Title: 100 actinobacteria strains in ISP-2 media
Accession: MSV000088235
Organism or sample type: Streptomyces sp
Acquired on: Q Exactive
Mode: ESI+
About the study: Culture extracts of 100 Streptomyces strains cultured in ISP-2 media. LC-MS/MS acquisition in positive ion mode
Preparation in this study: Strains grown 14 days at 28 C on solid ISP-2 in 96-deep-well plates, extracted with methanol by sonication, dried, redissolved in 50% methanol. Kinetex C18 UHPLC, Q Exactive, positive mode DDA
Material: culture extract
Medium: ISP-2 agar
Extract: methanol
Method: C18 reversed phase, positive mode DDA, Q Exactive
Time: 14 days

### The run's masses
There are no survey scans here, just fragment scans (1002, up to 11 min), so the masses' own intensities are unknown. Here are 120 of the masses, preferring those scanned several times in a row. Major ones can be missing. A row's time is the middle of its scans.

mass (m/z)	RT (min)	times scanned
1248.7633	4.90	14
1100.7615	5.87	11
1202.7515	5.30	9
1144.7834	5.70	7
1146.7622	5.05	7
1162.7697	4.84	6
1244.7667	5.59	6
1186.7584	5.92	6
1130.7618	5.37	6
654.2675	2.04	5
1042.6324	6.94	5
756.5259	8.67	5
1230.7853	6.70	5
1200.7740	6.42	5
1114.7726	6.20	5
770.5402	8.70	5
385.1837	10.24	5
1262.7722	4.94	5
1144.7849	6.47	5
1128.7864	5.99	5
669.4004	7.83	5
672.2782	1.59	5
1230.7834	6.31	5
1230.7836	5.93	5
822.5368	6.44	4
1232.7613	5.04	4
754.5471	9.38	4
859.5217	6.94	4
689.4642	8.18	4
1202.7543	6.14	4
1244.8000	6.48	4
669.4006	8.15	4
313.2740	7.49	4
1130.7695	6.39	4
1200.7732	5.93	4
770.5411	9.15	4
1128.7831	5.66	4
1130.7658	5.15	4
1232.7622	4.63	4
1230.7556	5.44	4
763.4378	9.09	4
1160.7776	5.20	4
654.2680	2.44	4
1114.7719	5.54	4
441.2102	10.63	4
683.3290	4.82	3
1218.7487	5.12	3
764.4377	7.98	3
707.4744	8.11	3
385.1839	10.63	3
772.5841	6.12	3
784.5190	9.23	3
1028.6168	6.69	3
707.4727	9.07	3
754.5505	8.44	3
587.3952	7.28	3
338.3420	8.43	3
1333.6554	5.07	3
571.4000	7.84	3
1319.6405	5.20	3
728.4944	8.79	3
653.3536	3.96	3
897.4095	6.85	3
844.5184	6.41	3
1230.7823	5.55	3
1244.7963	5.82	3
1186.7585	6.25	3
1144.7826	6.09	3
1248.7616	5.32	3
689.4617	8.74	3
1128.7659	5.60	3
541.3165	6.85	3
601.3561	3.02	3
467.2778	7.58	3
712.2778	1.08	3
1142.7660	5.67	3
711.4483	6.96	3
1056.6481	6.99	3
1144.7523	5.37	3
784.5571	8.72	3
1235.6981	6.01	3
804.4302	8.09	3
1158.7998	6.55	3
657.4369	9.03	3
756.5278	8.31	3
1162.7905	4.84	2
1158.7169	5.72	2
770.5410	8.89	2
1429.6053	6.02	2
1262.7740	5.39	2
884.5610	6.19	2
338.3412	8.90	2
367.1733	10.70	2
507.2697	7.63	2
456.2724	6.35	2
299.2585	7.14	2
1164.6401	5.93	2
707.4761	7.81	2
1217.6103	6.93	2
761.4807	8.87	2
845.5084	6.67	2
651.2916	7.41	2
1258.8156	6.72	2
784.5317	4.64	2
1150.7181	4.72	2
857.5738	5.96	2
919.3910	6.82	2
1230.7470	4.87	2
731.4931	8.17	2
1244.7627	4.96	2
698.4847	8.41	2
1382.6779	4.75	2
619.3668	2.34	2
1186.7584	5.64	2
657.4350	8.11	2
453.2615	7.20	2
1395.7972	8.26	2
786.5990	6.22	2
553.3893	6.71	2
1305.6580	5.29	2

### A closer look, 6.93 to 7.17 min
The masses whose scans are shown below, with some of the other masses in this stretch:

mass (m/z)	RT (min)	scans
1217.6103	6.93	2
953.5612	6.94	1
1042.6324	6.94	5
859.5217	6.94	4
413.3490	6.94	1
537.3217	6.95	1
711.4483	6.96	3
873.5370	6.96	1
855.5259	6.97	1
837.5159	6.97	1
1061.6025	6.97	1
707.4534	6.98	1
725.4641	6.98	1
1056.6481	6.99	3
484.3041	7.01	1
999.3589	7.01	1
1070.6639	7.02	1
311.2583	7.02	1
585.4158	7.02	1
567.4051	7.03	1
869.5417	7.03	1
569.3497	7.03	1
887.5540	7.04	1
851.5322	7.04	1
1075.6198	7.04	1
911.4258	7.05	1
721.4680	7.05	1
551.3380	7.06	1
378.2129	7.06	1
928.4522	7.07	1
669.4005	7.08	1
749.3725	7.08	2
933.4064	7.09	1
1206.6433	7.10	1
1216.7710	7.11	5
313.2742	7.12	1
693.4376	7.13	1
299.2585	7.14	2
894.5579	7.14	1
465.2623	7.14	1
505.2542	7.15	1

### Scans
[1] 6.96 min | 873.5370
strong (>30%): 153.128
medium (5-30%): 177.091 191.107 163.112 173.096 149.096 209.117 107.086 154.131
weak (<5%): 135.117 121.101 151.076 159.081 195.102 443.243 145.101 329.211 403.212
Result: Low-mass fragments fit 149.096 C10H13O+, 107.086 C8H11+. No formula scored well. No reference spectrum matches.

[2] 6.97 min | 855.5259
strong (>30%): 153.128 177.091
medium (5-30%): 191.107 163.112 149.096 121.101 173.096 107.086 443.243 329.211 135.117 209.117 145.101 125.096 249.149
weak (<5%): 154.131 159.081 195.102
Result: Low-mass fragments fit 149.096 C10H13O+, 145.101 C11H13+, 135.117 C10H15+, 125.096 C8H13O+, 121.101 C9H13+, 107.086 C8H11+. No formula scored well. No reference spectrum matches.

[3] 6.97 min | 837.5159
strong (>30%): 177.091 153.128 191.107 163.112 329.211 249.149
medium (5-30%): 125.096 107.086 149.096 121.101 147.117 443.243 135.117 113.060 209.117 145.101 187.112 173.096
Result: Low-mass fragments fit 153.128 C10H17O+, 149.096 C10H13O+, 147.117 C11H15+, 145.101 C11H13+, 135.117 C10H15+, 125.096 C8H13O+, 121.101 C9H13+, 113.060 C6H9O2+, 107.086 C8H11+. No formula scored well. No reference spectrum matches.

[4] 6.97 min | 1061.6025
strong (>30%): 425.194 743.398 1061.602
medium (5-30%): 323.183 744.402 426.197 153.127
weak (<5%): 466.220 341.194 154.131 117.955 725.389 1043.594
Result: [M+Na]+ of C55H90O18; a weak lead is 2-Methylelaiophylin, CCC1C(C)OC(O)(C(C)C(O)C(C)C2OC(=O)C=CC=CC(C)C(C(C)C(O)C(C)C3(O)CC(OC4CC(O)C(O)C(C)O4)C(CC)C(C)O3)OC(=O)C(C)=CC=CC2C)CC1OC1CC(O)C(O)C(C)O1 or something close to it. (p = 0.51). Class: Macrolides and analogues.
Structure candidates for C55H90O18 [M+Na]+, most likely first:
- 2-Methylelaiophylin, CCC1C(C)OC(O)(C(C)C(O)C(C)C2OC(=O)C=CC=CC(C)C(C(C)C(O)C(C)C3(O)CC(OC4CC(O)C(O)C(C)O4)C(CC)C(C)O3)OC(=O)C(C)=CC=CC2C)CC1OC1CC(O)C(O)C(C)O1, p=0.31
- 11-O-Methylelaiophylin, CCC1C(C)OC(O)(C(C)C(O)C(C)C2OC(=O)C=CC=CC(C)C(C(C)C(O)C(C)C3(OC)CC(OC4CC(O)C(O)C(C)O4)C(CC)C(C)O3)OC(=O)C=CC=CC2C)CC1OC1CC(O)C(O)C(C)O1, p=0.12
- other, p=0.57
Fragment ions:
- 1061.602 C55H90NaO18+ (precursor)
- 425.194 C23H30NaO6+
- 323.183 C16H28NaO5+
- 153.127 C10H17O+

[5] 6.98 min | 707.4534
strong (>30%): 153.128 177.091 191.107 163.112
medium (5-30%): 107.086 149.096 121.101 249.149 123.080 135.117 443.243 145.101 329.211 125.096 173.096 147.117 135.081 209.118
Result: Low-mass fragments fit 153.128 C10H17O+, 149.096 C10H13O+, 147.117 C11H15+, 145.101 C11H13+, 135.117 C10H15+, 121.101 C9H13+, 107.086 C8H11+. Ranked ion formulas (unconfirmed): C43H63O8+, score 0.24. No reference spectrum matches.

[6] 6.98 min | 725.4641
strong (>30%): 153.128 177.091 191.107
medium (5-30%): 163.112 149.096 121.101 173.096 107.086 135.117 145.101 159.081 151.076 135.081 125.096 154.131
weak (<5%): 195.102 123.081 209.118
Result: Low-mass fragments fit 153.128 C10H17O+, 149.096 C10H13O+, 145.101 C11H13+, 135.117 C10H15+, 125.096 C8H13O+, 121.101 C9H13+, 107.086 C8H11+. Ranked ion formulas (unconfirmed): C43H65O9+, score 0.21. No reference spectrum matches.

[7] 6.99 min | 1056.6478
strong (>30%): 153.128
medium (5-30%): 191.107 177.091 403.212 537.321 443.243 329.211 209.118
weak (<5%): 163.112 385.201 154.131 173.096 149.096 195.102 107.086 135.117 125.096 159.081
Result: Appears at about the same time as scan 4, and together they fit one molecule, C55H90O18, as [M+Na]+ there and [M+NH4]+ here. So this ion is probably C55H94NO18+.
Structure candidates for C55H90O18 [M+NH4]+, most likely first:
- 2-Methylelaiophylin, CCC1C(C)OC(O)(C(C)C(O)C(C)C2OC(=O)C=CC=CC(C)C(C(C)C(O)C(C)C3(O)CC(OC4CC(O)C(O)C(C)O4)C(CC)C(C)O3)OC(=O)C(C)=CC=CC2C)CC1OC1CC(O)C(O)C(C)O1, p=0.11
- 11-O-Methylelaiophylin, CCC1C(C)OC(O)(C(C)C(O)C(C)C2OC(=O)C=CC=CC(C)C(C(C)C(O)C(C)C3(OC)CC(OC4CC(O)C(O)C(C)O4)C(CC)C(C)O3)OC(=O)C=CC=CC2C)CC1OC1CC(O)C(O)C(C)O1, p=0.10
- other, p=0.79
Fragment ions:
- 443.243 C26H35O6+
- 403.212 C23H31O6+
- 385.201 C23H29O5+
- 329.211 C21H29O3+
- 209.118 C12H17O3+
- 191.107 C12H15O2+
- 177.091 C11H13O2+
- 163.112 C11H15O+
- 153.128 C10H17O+

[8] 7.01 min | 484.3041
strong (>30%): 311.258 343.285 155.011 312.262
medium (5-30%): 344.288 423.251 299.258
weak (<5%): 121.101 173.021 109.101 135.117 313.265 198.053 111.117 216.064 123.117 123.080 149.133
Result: Composition C22H47NO8P+; not identified further. (p = 0.95). Class: Glycerophospholipids. This scan alone may not settle the call.
Fragment ions:
- 423.251 C20H40O7P+
- 343.285 C20H39O4+
- 311.258 C19H35O3+
- 299.258 C18H35O3+
- 173.021 C3H10O6P+
- 155.011 C3H8O5P+
- 121.101 C9H13+
- 109.101 C8H13+

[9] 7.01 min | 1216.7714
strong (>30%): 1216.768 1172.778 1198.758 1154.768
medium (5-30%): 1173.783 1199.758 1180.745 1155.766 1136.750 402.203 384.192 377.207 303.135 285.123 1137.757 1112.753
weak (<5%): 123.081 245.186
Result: C62H110N3O20+; most likely C62H109N3O20 as [M+H]+. No structure assigned. (p = 0.90).
Structure candidates for C62H109N3O20 [M+H]+, most likely first:
- Malolactomycin C, CNC(=N)NCCCCCC=C(C)CC(C)C1OC(=O)C(C)C(O)C(C)=CCC(O)C(C)C(O)CC(O)C(C)C(O)CCC(C)C(O)CC2(O)OC(CC(OC(=O)CC(=O)O)CC(O)CC(O)CC(O)C(C)C(O)C=CC=CC1C)CC(O)C2O, p=0.46
- CNC(=N)NCCCCCC=C(C)CC(C)C1OC(=O)C(C)C(O)C(C)=CCC(O)C(C)C(O)CC(O)C(C)C(O)CCC(C)C(O)CC2(O)OC(CC(O)CC(OC(=O)CC(=O)O)CC(O)CC(O)C(C)C(O)C=CC=CC1C)CC(O)C2O (in silico), p=0.04
- other, p=0.50
Fragment ions:
- 1216.768 C62H110N3O20+ (precursor)
- 1198.758 C62H108N3O19+
- 1180.745 C62H106N3O18+
- 1172.778 C61H110N3O18+
- 1154.768 C61H108N3O17+
- 1112.753 C59H106N3O16+
- 402.203 C21H28N3O5+
- 384.192 C21H26N3O4+
- 377.207 C20H29N2O5+
- 303.135 C16H19N2O4+
- 285.123 C16H17N2O3+
- 245.186 C12H25N2O3+
- 123.081 C8H11O+

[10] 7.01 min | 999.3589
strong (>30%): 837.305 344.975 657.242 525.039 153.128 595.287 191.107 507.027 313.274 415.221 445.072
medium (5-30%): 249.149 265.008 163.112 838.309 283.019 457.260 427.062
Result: Neutral losses: C6H10O5 to 837.305. Low-mass fragments fit 163.112 C11H15O+. No formula scored well. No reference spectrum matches.

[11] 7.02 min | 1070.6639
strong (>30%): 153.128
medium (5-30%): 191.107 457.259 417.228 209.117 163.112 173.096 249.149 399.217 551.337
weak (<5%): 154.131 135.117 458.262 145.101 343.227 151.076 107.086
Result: C56H96NO18+; most likely C56H92O18 as [M+NH4]+. No structure assigned. (p = 0.80). Class: Macrolides and analogues.
Structure candidates for C56H92O18 [M+NH4]+, most likely first:
- 11,11'-O-Dimethylelaiophylin, CCC1C(C)OC(OC)(C(C)C(O)C(C)C2OC(=O)C=CC=CC(C)C(C(C)C(O)C(C)C3(OC)CC(OC4CC(O)C(O)C(C)O4)C(CC)C(C)O3)OC(=O)C=CC=CC2C)CC1OC1CC(O)C(O)C(C)O1, p=0.19
- 2,2'-Dimethylelaiophylin, CCC1C(C)OC(O)(C(C)C(O)C(C)C2OC(=O)C(C)=CC=CC(C)C(C(C)C(O)C(C)C3(O)CC(OC4CC(O)C(O)C(C)O4)C(CC)C(C)O3)OC(=O)C(C)=CC=CC2C)CC1OC1CC(O)C(O)C(C)O1, p=0.15
- CCC1C(C)OC(O)(C(C)C(O)C(C)C2OC(=O)C=CC=CC(C)C(C(C)C(O)C(C)C3(O)CC(OC4CC(OC)C(O)C(C)O4)C(CC)C(C)O3)OC(=O)C=CC=CC2C)CC1OC1CC(OC)C(O)C(C)O1, p=0.07
- other, p=0.59
Fragment ions:
- 457.259 C27H37O6+
- 417.228 C24H33O6+
- 399.217 C24H31O5+
- 249.149 C15H21O3+
- 209.117 C12H17O3+
- 191.107 C12H15O2+
- 173.096 C12H13O+
- 163.112 C11H15O+
- 153.128 C10H17O+

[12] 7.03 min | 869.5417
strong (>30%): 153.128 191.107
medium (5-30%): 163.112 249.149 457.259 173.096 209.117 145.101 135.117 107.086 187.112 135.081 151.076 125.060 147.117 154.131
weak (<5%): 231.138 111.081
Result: Low-mass fragments fit 163.112 C11H15O+, 153.128 C10H17O+, 147.117 C11H15+, 145.101 C11H13+, 135.117 C10H15+, 107.086 C8H11+. No formula scored well. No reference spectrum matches.

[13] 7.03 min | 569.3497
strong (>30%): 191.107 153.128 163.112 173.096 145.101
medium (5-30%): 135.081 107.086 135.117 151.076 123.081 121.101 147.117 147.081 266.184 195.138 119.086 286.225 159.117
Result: Low-mass fragments fit 163.112 C11H15O+, 159.117 C12H15+, 153.128 C10H17O+, 147.117 C11H15+, 145.101 C11H13+, 135.117 C10H15+, 135.081 C9H11O+, 121.101 C9H13+, 119.086 C9H11+, 107.086 C8H11+. Ranked ion formulas (unconfirmed): C34H49O7+, score 0.15. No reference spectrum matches.

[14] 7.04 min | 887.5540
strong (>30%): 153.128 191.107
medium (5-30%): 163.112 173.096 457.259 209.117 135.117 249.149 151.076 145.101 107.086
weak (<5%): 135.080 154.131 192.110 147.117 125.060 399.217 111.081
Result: Low-mass fragments fit 153.128 C10H17O+, 145.101 C11H13+, 135.117 C10H15+, 107.086 C8H11+. No formula scored well. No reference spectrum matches.

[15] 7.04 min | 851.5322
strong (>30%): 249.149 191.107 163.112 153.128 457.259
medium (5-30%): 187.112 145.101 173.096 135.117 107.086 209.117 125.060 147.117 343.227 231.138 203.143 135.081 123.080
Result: Low-mass fragments fit 147.117 C11H15+, 145.101 C11H13+, 135.117 C10H15+, 135.081 C9H11O+, 125.060 C7H9O2+, 107.086 C8H11+. No formula scored well. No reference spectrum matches.

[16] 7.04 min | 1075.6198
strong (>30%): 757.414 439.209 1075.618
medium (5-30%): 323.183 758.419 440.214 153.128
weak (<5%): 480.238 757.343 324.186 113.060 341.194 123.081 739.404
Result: Comes out with scan 11, and the two masses fit one molecule, C56H92O18, as [M+NH4]+ there and [M+Na]+ here. [M+Na]+ of C56H92O18; a weak lead is 2,2'-Dimethylelaiophylin, CCC1C(C)OC(O)(C(C)C(O)C(C)C2OC(=O)C(C)=CC=CC(C)C(C(C)C(O)C(C)C3(O)CC(OC4CC(O)C(O)C(C)O4)C(CC)C(C)O3)OC(=O)C(C)=CC=CC2C)CC1OC1CC(O)C(O)C(C)O1 or something close to it. (p = 0.51). Class: Macrolides and analogues.
Structure candidates for C56H92O18 [M+Na]+, most likely first:
- 2,2'-Dimethylelaiophylin, CCC1C(C)OC(O)(C(C)C(O)C(C)C2OC(=O)C(C)=CC=CC(C)C(C(C)C(O)C(C)C3(O)CC(OC4CC(O)C(O)C(C)O4)C(CC)C(C)O3)OC(=O)C(C)=CC=CC2C)CC1OC1CC(O)C(O)C(C)O1, p=0.38
- other, p=0.62
Fragment ions:
- 1075.618 C56H92NaO18+ (precursor)
- 439.209 C24H32NaO6+
- 323.183 C16H28NaO5+
- 153.128 C10H17O+

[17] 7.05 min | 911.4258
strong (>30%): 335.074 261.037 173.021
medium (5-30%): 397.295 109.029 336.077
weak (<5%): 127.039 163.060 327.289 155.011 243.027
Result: Ion formula probably C38H72O22P+. (p = 0.68).
Structure candidates for C38H71O22P [M+H]+, most likely first:
- LPIM2(17:0/0:0), CCCCCCCCCCCCCCCCC(=O)OCC(O)COP(=O)(O)OC1C(OC2OC(CO)C(O)C(O)C2O)C(O)C(O)C(O)C1OC1OC(CO)C(O)C(O)C1O, p=0.44
- other, p=0.56
Fragment ions:
- 397.295 C23H41O5+
- 335.074 C9H20O11P+
- 261.037 C6H14O9P+
- 173.021 C3H10O6P+
- 163.060 C6H11O5+
- 127.039 C6H7O3+
- 109.029 C6H5O2+

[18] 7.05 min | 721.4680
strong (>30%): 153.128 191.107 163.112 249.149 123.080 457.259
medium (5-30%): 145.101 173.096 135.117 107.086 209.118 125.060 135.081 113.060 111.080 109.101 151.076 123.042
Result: Ion formula probably C44H65O8+. (p = 0.62).
Fragment ions:
- 457.259 C27H37O6+
- 249.149 C15H21O3+
- 209.118 C12H17O3+
- 191.107 C12H15O2+
- 173.096 C12H13O+
- 163.112 C11H15O+
- 153.128 C10H17O+
- 151.076 C9H11O2+
- 145.101 C11H13+
- 135.117 C10H15+
- 135.081 C9H11O+
- 125.060 C7H9O2+
- 123.080 C8H11O+
- 113.060 C6H9O2+
- 111.080 C7H11O+
- 109.101 C8H13+
- 107.086 C8H11+

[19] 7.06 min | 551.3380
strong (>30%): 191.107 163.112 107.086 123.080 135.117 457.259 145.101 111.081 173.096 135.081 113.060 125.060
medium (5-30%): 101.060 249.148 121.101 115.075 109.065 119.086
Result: C34H47O6+; most likely C34H46O6 as [M+H]+. No structure assigned. This scan alone may not settle the call. (p = 0.71).
Fragment ions:
- 457.259 C27H37O6+
- 249.148 C15H21O3+
- 191.107 C12H15O2+
- 173.096 C12H13O+
- 163.112 C11H15O+
- 145.101 C11H13+
- 135.117 C10H15+
- 135.081 C9H11O+
- 125.060 C7H9O2+
- 123.080 C8H11O+
- 121.101 C9H13+
- 119.086 C9H11+
- 115.075 C6H11O2+
- 113.060 C6H9O2+
- 111.081 C7H11O+
- 109.065 C7H9O+
- 107.086 C8H11+
- 101.060 C5H9O2+

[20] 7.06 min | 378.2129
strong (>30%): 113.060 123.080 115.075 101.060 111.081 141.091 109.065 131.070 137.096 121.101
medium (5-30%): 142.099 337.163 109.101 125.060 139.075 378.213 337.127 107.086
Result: Ion formula probably C17H32NO8+. (p = 0.58).
Fragment ions:
- 378.213 C17H32NO8+ (precursor)
- 141.091 C8H13O2+
- 139.075 C8H11O2+
- 137.096 C9H13O+
- 131.070 C6H11O3+
- 125.060 C7H9O2+
- 123.080 C8H11O+
- 121.101 C9H13+
- 115.075 C6H11O2+
- 113.060 C6H9O2+
- 111.081 C7H11O+
- 109.101 C8H13+
- 109.065 C7H9O+
- 107.086 C8H11+
- 101.060 C5H9O2+

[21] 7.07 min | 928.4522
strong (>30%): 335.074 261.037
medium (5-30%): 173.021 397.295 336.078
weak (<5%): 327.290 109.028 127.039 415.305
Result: Ion formula probably C38H75NO22P+. (p = 0.68).
Structure candidates for C38H71O22P [M+NH4]+, most likely first:
- LPIM2(17:0/0:0), CCCCCCCCCCCCCCCCC(=O)OCC(O)COP(=O)(O)OC1C(OC2OC(CO)C(O)C(O)C2O)C(O)C(O)C(O)C1OC1OC(CO)C(O)C(O)C1O, p=0.48
- other, p=0.52
Fragment ions:
- 397.295 C23H41O5+
- 335.074 C9H20O11P+
- 327.290 C20H39O3+
- 261.037 C6H14O9P+
- 173.021 C3H10O6P+

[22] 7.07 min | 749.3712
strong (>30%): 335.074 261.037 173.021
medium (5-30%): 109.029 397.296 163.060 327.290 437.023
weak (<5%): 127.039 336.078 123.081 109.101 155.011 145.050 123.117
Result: Likely LPIM1(17:0/0:0), CCCCCCCCCCCCCCCCC(=O)OCC(O)COP(=O)(O)OC1C(O)C(O)C(O)C(O)C1OC1OC(CO)C(O)C(O)C1O or a close isomer (C32H61O17P, [M+H]+). (p = 0.73).
Fragment ions:
- 397.296 C23H41O5+
- 335.074 C9H20O11P+
- 327.290 C20H39O3+
- 261.037 C6H14O9P+
- 173.021 C3H10O6P+
- 163.060 C6H11O5+
- 127.039 C6H7O3+
- 109.029 C6H5O2+

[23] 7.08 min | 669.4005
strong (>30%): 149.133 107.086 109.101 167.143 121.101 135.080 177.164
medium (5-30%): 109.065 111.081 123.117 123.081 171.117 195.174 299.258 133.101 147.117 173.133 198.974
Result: Ranked ion formulas (unconfirmed): C39H57O9+, score 0.62. If right, neutral C39H56O9, [M+H]+. Assuming C39H57O9+: assigned ions: 299.258 C18H35O3+, 195.174 C13H23O+, 177.164 C13H21+, 173.133 C13H17+, 171.117 C13H15+, 167.143 C11H19O+, 149.133 C11H17+, 147.117 C11H15+, 135.080 C9H11O+, 133.101 C10H13+, 123.117 C9H15+, 123.081 C8H11O+, 121.101 C9H13+, 111.081 C7H11O+, 109.101 C8H13+, 109.065 C7H9O+, 107.086 C8H11+. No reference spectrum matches.

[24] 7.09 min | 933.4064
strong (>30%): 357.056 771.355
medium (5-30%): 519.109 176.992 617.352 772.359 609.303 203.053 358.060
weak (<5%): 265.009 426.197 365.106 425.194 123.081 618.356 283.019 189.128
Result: Ion formula probably C38H71NaO22P+. (p = 0.54).
Fragment ions:
- 771.355 C32H61NaO17P+
- 609.303 C26H51NaO12P+
- 265.009 C6H11NaO8P+
- 203.053 C6H12NaO6+
- 176.992 C3H7NaO5P+

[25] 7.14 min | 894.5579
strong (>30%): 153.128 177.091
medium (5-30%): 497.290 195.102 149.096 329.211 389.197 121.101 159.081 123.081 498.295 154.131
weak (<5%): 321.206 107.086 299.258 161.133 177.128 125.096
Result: [M+NH4]+ of C48H76O14; a weak lead is CCC(C=CC(=O)C(C)C(O)C(C)C1OC(=O)C=CC=CC(C)C(C(C)C(O)C(C)C2(O)CC(OC3CC(O)C(O)C(C)O3)C(CC)C(C)O2)OC(=O)C=CC=CC1C)C(C)O or something close to it. (p = 0.52). Class: Macrolides and analogues.
Structure candidates for C48H76O14 [M+NH4]+, most likely first:
- CCC(C=CC(=O)C(C)C(O)C(C)C1OC(=O)C=CC=CC(C)C(C(C)C(O)C(C)C2(O)CC(OC3CC(O)C(O)C(C)O3)C(CC)C(C)O2)OC(=O)C=CC=CC1C)C(C)O, p=0.29
- other, p=0.71
Fragment ions:
- 497.290 C30H41O6+
- 389.197 C22H29O6+
- 329.211 C21H29O3+
- 321.206 C19H29O4+
- 299.258 C18H35O3+
- 195.102 C11H15O3+
- 177.128 C12H17O+
- 177.091 C11H13O2+
- 161.133 C12H17+
- 159.081 C11H11O+
- 153.128 C10H17O+
- 149.096 C10H13O+
- 125.096 C8H13O+
- 123.081 C8H11O+
- 121.101 C9H13+
- 107.086 C8H11+

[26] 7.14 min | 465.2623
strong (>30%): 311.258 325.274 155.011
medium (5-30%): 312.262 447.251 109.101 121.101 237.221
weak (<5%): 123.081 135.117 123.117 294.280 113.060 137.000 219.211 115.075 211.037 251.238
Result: Tentatively the lipid LPG 16:1 (C22H43O9P, [M+H-H2O]+). (p = 0.68).
Fragment ions:
- 447.251 C22H40O7P+
- 325.274 C20H37O3+
- 311.258 C19H35O3+
- 237.221 C16H29O+
- 155.011 C3H8O5P+
- 135.117 C10H15+
- 123.117 C9H15+
- 123.081 C8H11O+
- 121.101 C9H13+
- 109.101 C8H13+

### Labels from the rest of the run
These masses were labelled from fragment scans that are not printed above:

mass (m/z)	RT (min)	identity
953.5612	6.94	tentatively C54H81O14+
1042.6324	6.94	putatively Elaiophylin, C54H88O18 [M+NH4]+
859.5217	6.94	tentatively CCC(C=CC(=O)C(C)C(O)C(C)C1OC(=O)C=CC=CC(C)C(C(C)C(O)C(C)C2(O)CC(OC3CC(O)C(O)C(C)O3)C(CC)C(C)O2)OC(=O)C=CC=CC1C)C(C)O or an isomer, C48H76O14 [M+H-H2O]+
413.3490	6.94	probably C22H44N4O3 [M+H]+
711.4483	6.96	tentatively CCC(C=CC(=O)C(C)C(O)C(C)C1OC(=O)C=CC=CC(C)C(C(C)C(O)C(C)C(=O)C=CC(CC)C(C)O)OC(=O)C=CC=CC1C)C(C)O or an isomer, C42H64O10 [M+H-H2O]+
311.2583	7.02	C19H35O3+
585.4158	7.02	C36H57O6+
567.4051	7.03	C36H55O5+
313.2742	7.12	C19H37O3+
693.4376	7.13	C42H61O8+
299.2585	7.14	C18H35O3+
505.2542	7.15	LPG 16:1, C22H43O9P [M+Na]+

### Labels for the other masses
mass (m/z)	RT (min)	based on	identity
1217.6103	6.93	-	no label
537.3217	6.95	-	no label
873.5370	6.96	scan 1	no label
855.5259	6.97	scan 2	no label
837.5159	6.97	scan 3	no label
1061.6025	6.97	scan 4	tentatively 2-Methylelaiophylin or an isomer, C55H90O18 [M+Na]+
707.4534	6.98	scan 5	no label
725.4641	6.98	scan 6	no label
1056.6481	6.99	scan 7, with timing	probably [M+NH4]+ of the molecule that gives 1061.6025 (tentatively 2-Methylelaiophylin or an isomer)
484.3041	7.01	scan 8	probably C22H47NO8P+
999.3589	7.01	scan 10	no label
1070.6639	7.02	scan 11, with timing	probably [M+NH4]+ of the molecule that gives 1075.6198 (tentatively 2,2'-Dimethylelaiophylin or an isomer)
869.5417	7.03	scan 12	no label
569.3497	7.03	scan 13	no label
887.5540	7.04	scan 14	no label
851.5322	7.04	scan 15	no label
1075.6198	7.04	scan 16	tentatively 2,2'-Dimethylelaiophylin or an isomer, C56H92O18 [M+Na]+
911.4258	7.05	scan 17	tentatively C38H72O22P+
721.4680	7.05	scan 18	tentatively C44H65O8+
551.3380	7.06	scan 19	probably C34H46O6 [M+H]+
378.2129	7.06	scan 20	tentatively C17H32NO8+
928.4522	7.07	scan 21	tentatively C38H75NO22P+
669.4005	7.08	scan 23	no label
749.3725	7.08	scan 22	likely LPIM1(17:0/0:0) or an isomer, C32H61O17P [M+H]+
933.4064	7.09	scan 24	tentatively C38H71NaO22P+
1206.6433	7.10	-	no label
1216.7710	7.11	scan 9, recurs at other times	probably C62H109N3O20 [M+H]+ (perhaps background, or a peak's tail)
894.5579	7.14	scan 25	tentatively CCC(C=CC(=O)C(C)C(O)C(C)C1OC(=O)C=CC=CC(C)C(C(C)C(O)C(C)C2(O)CC(OC3CC(O)C(O)C(C)O3)C(CC)C(C)O2)OC(=O)C=CC=CC1C)C(C)O or an isomer, C48H76O14 [M+NH4]+
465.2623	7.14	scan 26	tentatively LPG 16:1, C22H43O9P [M+H-H2O]+

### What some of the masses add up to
- At 6.97 min, 2 masses probably come from one molecule, tentatively 2-Methylelaiophylin or an isomer (C55H90O18): 1061.6025 [M+Na]+ and 1056.6481 [M+NH4]+.
- At 7.04 min, 2 masses probably come from one molecule, tentatively 2,2'-Dimethylelaiophylin or an isomer (C56H92O18): 1075.6198 [M+Na]+ and 1070.6639 [M+NH4]+.